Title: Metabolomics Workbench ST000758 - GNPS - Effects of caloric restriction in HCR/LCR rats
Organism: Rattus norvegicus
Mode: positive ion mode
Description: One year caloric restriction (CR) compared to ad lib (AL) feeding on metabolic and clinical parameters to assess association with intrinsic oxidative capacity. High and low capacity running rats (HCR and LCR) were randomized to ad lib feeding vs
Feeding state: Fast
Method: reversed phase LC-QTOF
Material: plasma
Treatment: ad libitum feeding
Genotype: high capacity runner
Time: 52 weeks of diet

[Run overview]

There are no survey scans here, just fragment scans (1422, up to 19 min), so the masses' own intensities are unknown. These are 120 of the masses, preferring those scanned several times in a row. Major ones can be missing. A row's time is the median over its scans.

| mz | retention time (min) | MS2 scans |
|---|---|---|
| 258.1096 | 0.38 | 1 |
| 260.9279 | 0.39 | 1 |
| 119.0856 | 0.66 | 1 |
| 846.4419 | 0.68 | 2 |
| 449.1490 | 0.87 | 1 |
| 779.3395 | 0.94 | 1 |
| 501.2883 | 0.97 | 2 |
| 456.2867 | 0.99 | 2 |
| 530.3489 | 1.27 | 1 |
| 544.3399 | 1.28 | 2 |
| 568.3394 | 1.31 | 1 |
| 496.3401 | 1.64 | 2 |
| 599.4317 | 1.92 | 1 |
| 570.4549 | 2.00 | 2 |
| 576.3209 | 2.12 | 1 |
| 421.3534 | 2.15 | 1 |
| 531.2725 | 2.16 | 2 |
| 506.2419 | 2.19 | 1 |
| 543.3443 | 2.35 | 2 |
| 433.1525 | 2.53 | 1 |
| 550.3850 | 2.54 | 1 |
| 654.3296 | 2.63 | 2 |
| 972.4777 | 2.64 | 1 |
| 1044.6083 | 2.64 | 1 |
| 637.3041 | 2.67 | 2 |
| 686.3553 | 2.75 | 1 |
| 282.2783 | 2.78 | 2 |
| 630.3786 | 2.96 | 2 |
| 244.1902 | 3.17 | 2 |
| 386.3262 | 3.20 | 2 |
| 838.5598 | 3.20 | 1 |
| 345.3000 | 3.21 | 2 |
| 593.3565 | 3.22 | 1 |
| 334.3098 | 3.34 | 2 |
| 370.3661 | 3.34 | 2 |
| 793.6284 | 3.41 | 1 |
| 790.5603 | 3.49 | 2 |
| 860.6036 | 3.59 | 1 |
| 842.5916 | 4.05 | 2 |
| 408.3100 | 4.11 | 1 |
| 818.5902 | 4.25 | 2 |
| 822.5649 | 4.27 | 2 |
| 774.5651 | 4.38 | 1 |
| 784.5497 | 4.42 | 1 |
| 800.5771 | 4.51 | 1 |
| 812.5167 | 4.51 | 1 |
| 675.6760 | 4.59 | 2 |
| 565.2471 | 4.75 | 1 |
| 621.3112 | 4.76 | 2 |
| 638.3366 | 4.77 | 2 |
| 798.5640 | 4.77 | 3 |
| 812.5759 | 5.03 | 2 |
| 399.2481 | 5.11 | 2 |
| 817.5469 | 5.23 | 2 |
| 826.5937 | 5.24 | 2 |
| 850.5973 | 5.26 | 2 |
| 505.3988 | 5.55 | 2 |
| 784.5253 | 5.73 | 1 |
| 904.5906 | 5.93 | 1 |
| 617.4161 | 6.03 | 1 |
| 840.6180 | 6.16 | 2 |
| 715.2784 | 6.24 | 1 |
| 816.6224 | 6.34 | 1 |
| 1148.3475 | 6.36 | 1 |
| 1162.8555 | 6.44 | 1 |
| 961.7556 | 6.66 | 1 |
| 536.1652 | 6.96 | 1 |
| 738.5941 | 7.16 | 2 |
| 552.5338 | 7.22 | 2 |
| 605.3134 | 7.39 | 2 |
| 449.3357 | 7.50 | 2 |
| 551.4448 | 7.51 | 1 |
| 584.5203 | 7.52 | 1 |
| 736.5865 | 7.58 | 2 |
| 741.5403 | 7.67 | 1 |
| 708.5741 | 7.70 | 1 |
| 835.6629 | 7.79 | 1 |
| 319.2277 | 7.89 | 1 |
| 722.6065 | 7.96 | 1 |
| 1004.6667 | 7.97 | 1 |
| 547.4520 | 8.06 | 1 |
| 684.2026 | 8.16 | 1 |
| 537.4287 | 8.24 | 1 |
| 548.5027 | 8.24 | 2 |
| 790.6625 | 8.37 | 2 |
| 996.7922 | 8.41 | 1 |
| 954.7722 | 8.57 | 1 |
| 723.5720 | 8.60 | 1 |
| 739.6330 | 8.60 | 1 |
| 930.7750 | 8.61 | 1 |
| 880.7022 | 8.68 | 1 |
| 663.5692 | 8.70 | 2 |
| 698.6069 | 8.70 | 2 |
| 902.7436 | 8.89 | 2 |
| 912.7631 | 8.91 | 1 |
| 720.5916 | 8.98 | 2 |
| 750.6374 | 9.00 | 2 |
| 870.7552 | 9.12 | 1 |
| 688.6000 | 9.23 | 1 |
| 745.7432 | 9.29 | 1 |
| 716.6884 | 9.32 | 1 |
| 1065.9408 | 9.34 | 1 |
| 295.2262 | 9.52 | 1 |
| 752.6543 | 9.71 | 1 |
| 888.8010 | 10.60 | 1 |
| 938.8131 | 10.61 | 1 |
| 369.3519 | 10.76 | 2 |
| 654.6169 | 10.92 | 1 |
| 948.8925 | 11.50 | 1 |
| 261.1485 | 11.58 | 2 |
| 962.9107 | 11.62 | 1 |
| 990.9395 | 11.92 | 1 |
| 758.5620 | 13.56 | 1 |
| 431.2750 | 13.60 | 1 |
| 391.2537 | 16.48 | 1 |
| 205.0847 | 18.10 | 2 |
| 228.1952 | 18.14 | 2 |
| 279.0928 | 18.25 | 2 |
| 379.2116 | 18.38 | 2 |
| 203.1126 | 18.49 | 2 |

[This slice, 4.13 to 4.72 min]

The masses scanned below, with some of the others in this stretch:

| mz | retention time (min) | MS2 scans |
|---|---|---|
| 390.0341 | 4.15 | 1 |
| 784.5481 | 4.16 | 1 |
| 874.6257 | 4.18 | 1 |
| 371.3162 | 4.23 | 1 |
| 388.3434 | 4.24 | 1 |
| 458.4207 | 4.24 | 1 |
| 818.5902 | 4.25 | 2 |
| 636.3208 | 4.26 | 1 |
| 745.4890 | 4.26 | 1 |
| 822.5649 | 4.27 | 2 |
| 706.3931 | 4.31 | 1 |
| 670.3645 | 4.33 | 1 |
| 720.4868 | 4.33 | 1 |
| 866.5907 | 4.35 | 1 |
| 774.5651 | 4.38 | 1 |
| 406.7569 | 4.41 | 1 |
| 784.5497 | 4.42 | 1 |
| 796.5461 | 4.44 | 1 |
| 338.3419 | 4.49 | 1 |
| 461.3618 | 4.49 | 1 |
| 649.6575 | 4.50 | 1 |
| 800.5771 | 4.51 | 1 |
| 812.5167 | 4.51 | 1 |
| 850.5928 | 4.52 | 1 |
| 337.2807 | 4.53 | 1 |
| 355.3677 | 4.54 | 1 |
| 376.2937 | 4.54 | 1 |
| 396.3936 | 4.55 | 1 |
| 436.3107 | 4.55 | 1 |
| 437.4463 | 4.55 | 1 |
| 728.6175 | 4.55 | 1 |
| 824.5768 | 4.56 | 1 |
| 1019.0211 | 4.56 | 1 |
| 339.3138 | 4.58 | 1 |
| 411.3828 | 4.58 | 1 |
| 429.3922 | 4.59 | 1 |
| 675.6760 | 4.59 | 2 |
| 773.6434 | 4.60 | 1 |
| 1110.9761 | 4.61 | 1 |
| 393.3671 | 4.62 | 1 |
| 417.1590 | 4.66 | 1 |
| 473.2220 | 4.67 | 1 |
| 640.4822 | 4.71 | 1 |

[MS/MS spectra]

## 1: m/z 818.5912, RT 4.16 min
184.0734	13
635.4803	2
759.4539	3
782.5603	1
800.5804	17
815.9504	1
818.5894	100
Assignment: Likely formula C44H84NO10P ([M+H]+, ion C44H85NO10P+). (p = 0.74). Class: Glycerophospholipids. A better scan would help confirm this.
Peak assignments: 184.0734: C5H15NO4P+; 800.5804: C44H83NO9P+ loss of H2O; 818.5894: C44H85NO10P+ precursor

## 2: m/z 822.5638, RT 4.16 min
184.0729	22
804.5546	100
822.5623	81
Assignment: Probably PC 38:6;O, C46H80NO9P, as [M+H]+. (p = 0.83).
Peak assignments: 184.0729: C5H15NO4P+; 804.5546: C46H79NO8P+ loss of H2O; 822.5623: C46H81NO9P+ precursor

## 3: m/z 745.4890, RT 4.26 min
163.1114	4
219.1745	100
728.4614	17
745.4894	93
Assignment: Tentatively CC(C)(C)c1cc(Cn2c(=O)n(Cc3cc(C(C)(C)C)c(O)c(C(C)(C)C)c3)c(=O)n(Cc3cc(C(C)(C)C)c(O)c(C(C)(C)C)c3)c2=O)ccc1O (C44H61N3O6, [M+NH4]+). (p = 0.67). Class: Benzene and substituted derivatives.
Peak assignments: 163.1114: C11H15O+; 219.1745: C15H23O+; 728.4614: C44H62N3O6+ loss of NH3; 745.4894: C44H65N4O6+ precursor
Possible structures for C44H61N3O6 [M+NH4]+ (probability): CC(C)(C)c1cc(Cn2c(=O)n(Cc3cc(C(C)(C)C)c(O)c(C(C)(C)C)c3)c(=O)n(Cc3cc(C(C)(C)C)c(O)c(C(C)(C)C)c3)c2=O)ccc1O: 0.67; something else: 0.33

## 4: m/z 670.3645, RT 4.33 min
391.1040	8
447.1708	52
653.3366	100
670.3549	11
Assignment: Tentative formulas, best first: C41H47F3N3O2+, score 0.10. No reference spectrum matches.

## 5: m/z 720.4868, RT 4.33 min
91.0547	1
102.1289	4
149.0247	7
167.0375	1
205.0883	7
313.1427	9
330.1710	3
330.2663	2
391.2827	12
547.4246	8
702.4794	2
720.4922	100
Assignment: Mass differences fit H2O to 702.4794. Low-mass fragments fit 91.0547 C7H7+. Tentative formulas, best first: C35H71NNaO12+, score 0.12. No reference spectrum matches.

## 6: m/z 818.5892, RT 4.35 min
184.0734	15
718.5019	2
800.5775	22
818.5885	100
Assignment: Likely formula C44H84NO10P ([M+H]+, ion C44H85NO10P+). (p = 0.80). Class: Glycerophospholipids.
Peak assignments: 184.0734: C5H15NO4P+; 718.5019: C38H73NO9P+; 800.5775: C44H83NO9P+ loss of H2O; 818.5885: C44H85NO10P+ precursor

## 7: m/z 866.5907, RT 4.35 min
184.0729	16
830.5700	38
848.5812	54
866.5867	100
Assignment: Tentatively the lipid PC 40:6;O2 (C48H84NO10P, [M+H]+). (p = 0.59).
Peak assignments: 184.0729: C5H15NO4P+; 830.5700: C48H81NO8P+ loss of 2 H2O; 848.5812: C48H83NO9P+ loss of H2O; 866.5867: C48H85NO10P+ precursor

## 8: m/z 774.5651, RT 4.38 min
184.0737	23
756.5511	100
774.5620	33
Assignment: Probably PC 34:2;O, C42H80NO9P, as [M+H]+. (p = 0.75).
Peak assignments: 184.0737: C5H15NO4P+; 756.5511: C42H79NO8P+ loss of H2O; 774.5620: C42H81NO9P+ precursor

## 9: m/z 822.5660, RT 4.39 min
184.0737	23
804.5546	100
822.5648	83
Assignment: Probably PC 38:6;O, C46H80NO9P, as [M+H]+. (p = 0.82).
Peak assignments: 184.0737: C5H15NO4P+; 804.5546: C46H79NO8P+ loss of H2O; 822.5648: C46H81NO9P+ precursor

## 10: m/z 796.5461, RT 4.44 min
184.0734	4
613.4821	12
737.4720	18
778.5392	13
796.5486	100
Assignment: Elutes with scan 8, and together they fit one molecule, C42H80NO9P, as [M+H]+ there and [M+Na]+ here. Tentatively the lipid PC 34:2;O (C42H80NO9P, [M+Na]+). This ion alone may not settle the call. (p = 0.70).
Peak assignments: 737.4720: C39H71NaO9P+ loss of C3H9N; 778.5392: C42H78NNaO8P+ loss of H2O; 796.5486: C42H80NNaO9P+ precursor

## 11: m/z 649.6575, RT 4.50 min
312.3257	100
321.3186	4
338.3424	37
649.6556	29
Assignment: Tentative composition C42H85N2O2+. (p = 0.62).
Peak assignments: 312.3257: C20H42NO+; 338.3424: C22H44NO+; 649.6556: C42H85N2O2+ precursor

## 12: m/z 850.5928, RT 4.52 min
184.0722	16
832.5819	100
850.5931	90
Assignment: Tentative composition C48H85NO9P+. A better scan would help confirm this.

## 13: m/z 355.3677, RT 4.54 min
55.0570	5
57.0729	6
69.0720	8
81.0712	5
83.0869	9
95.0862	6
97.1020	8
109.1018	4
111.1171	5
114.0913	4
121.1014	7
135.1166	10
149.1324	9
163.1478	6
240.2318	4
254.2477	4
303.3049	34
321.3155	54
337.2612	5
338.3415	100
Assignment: Tentative composition C22H47N2O+. (p = 0.81).
Peak assignments: 95.0862: C7H11+; 97.1020: C7H13+; 109.1018: C8H13+; 111.1171: C8H15+; 114.0913: C6H12NO+; 121.1014: C9H13+; 135.1166: C10H15+; 149.1324: C11H17+; 163.1478: C12H19+; 240.2318: C15H30NO+; 254.2477: C16H32NO+; 338.3415: C22H44NO+ loss of NH3

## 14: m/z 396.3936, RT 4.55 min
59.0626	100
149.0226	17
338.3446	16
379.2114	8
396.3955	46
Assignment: Tentative composition C24H50N3O+. This ion alone may not settle the call. Some main peaks are unassigned, so the spectrum may be mixed.

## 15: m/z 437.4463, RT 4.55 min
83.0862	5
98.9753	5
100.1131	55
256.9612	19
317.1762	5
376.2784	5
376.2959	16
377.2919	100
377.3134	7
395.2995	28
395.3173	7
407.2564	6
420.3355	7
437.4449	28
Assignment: Likely formula C28H56N2O ([M+H]+, ion C28H57N2O+).

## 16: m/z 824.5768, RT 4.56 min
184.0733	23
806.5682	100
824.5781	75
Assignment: Tentative composition C46H83NO9P+. This ion alone may not settle the call. (p = 0.59).
Peak assignments: 184.0733: C5H15NO4P+; 806.5682: C46H81NO8P+ loss of H2O; 824.5781: C46H83NO9P+ precursor

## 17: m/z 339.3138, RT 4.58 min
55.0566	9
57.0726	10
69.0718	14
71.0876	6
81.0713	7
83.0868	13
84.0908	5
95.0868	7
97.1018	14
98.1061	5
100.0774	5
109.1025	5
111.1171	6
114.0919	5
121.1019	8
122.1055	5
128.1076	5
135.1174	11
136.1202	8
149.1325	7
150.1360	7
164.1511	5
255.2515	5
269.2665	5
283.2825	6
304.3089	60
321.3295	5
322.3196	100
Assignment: Low-mass fragments fit 135.1174 C10H15+, 128.1076 C7H14NO+, 121.1019 C9H13+, 111.1171 C8H15+, 97.1018 C7H13+. No formula scored well. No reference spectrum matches.

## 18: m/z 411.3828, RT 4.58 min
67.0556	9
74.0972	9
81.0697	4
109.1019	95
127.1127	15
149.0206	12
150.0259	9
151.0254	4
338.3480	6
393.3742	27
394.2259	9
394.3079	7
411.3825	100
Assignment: Tentative composition C26H51O3+. A better scan would help confirm this. (p = 0.74).
Peak assignments: 81.0697: C6H9+; 109.1019: C8H13+; 127.1127: C8H15O+; 393.3742: C26H49O2+ loss of H2O; 411.3825: C26H51O3+ precursor
Possible structures for C26H50O3 [M+H]+ (probability): 6-(oxiran-2-yl)hexyl octadecanoate, CCCCCCCCCCCCCCCCCC(=O)OCCCCCCC1CO1: 0.07; 5-(6-oxotridecan-5-yloxy)tridecan-6-one, CCCCCCCC(=O)C(CCCC)OC(CCCC)C(=O)CCCCCCC: 0.03; something else: 0.90

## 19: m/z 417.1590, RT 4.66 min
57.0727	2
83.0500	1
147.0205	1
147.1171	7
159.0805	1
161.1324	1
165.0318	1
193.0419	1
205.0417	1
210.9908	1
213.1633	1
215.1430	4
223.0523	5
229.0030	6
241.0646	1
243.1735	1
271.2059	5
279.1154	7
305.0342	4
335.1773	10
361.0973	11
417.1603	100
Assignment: Likely CC(C)(C)c1ccc(OP2OCC3(COP(O)OC3)CO2)c(C(C)(C)C)c1 (C19H30O6P2, [M+H]+). (p = 0.79). Class: Benzene and substituted derivatives.
Peak assignments: 83.0500: C5H7O+; 147.0205: C5H8O3P+; 147.1171: C11H15+; 159.0805: C11H11O+; 161.1324: C12H17+; 213.1633: C16H21+; 215.1430: C15H19O+; 223.0523: C11H12O3P+; 229.0030: C5H11O6P2+ from *OP1OCC2(COP(O)OC2)CO1; 243.1735: C17H23O+; 279.1154: C15H20O3P+; 305.0342: C11H15O6P2+; 335.1773: C19H28O3P+ loss of H3O3P; 361.0973: C15H23O6P2+ loss of C4H8; 417.1603: C19H31O6P2+ precursor
Possible structures for C19H30O6P2 [M+H]+ (probability): CC(C)(C)c1ccc(OP2OCC3(COP(O)OC3)CO2)c(C(C)(C)C)c1: 0.79; something else: 0.21

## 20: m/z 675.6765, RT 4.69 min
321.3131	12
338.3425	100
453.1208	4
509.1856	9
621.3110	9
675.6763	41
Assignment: Tentative composition C44H87N2O2+. This ion alone may not settle the call. (p = 0.54).
Peak assignments: 338.3425: C22H44NO+; 675.6763: C44H87N2O2+ precursor

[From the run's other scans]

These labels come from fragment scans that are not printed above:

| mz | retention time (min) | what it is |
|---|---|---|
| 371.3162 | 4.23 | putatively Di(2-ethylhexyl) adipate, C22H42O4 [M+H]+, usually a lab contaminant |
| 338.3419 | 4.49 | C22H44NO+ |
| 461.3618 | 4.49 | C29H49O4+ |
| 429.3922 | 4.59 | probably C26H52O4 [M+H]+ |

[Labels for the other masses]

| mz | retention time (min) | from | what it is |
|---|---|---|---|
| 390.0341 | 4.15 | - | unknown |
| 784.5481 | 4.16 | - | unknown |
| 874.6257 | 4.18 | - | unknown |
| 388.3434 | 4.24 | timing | probably [M+NH4]+ of the molecule that gives 371.3162 (putatively Di(2-ethylhexyl) adipate), usually a lab contaminant |
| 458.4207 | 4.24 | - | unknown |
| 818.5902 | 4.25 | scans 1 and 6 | probably C44H84NO10P [M+H]+ |
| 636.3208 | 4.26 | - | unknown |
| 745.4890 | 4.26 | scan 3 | tentatively CC(C)(C)c1cc(Cn2c(=O)n(Cc3cc(C(C)(C)C)c(O)c(C(C)(C)C)c3)c(=O)n(Cc3cc(C(C)(C)C)c(O)c(C(C)(C)C)c3)c2=O)ccc1O, C44H61N3O6 [M+NH4]+, usually a lab contaminant |
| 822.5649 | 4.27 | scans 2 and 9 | likely PC 38:6;O, C46H80NO9P [M+H]+ |
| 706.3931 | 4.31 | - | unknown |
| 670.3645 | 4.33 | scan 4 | unknown |
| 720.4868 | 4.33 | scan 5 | unknown |
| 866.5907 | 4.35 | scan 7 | tentatively PC 40:6;O2, C48H84NO10P [M+H]+ |
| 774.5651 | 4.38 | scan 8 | likely PC 34:2;O, C42H80NO9P [M+H]+ |
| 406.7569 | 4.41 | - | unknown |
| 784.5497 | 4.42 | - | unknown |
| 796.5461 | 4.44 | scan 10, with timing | probably [M+Na]+ of the molecule that gives 774.5651 (likely PC 34:2;O) |
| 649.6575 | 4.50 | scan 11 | tentatively C42H85N2O2+ |
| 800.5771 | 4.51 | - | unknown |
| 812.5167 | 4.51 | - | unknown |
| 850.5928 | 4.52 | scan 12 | tentatively C48H85NO9P+ |
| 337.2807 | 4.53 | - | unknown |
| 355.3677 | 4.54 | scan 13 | tentatively C22H47N2O+ |
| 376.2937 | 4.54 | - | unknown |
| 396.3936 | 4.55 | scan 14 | tentatively C24H50N3O+ (the spectrum may be mixed) |
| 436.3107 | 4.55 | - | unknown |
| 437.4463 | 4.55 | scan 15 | probably C28H56N2O [M+H]+ |
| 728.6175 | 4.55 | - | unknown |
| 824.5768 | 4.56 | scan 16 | tentatively C46H83NO9P+ |
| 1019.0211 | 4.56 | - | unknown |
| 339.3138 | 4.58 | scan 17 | unknown |
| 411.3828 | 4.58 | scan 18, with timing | probably [M+H-H2O]+ of the molecule that gives 429.3922 (C26H52O4) |
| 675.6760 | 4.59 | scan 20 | tentatively C44H87N2O2+ |
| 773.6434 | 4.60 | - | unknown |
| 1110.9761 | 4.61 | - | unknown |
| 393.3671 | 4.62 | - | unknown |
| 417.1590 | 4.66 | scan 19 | likely CC(C)(C)c1ccc(OP2OCC3(COP(O)OC3)CO2)c(C(C)(C)C)c1, C19H30O6P2 [M+H]+, usually a lab contaminant |
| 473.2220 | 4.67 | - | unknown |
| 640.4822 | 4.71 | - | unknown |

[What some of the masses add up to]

- At 4.23 min, 2 masses probably come from one molecule, putatively Di(2-ethylhexyl) adipate (C22H42O4), usually a lab contaminant: 371.3162 [M+H]+ and 388.3434 [M+NH4]+.
- At 4.38 min, 2 masses probably come from one molecule, likely PC 34:2;O (C42H80NO9P): 774.5651 [M+H]+ and 796.5461 [M+Na]+.
- At 4.59 min, 2 masses probably come from one molecule, C26H52O4: 429.3922 [M+H]+ and 411.3828 [M+H-H2O]+.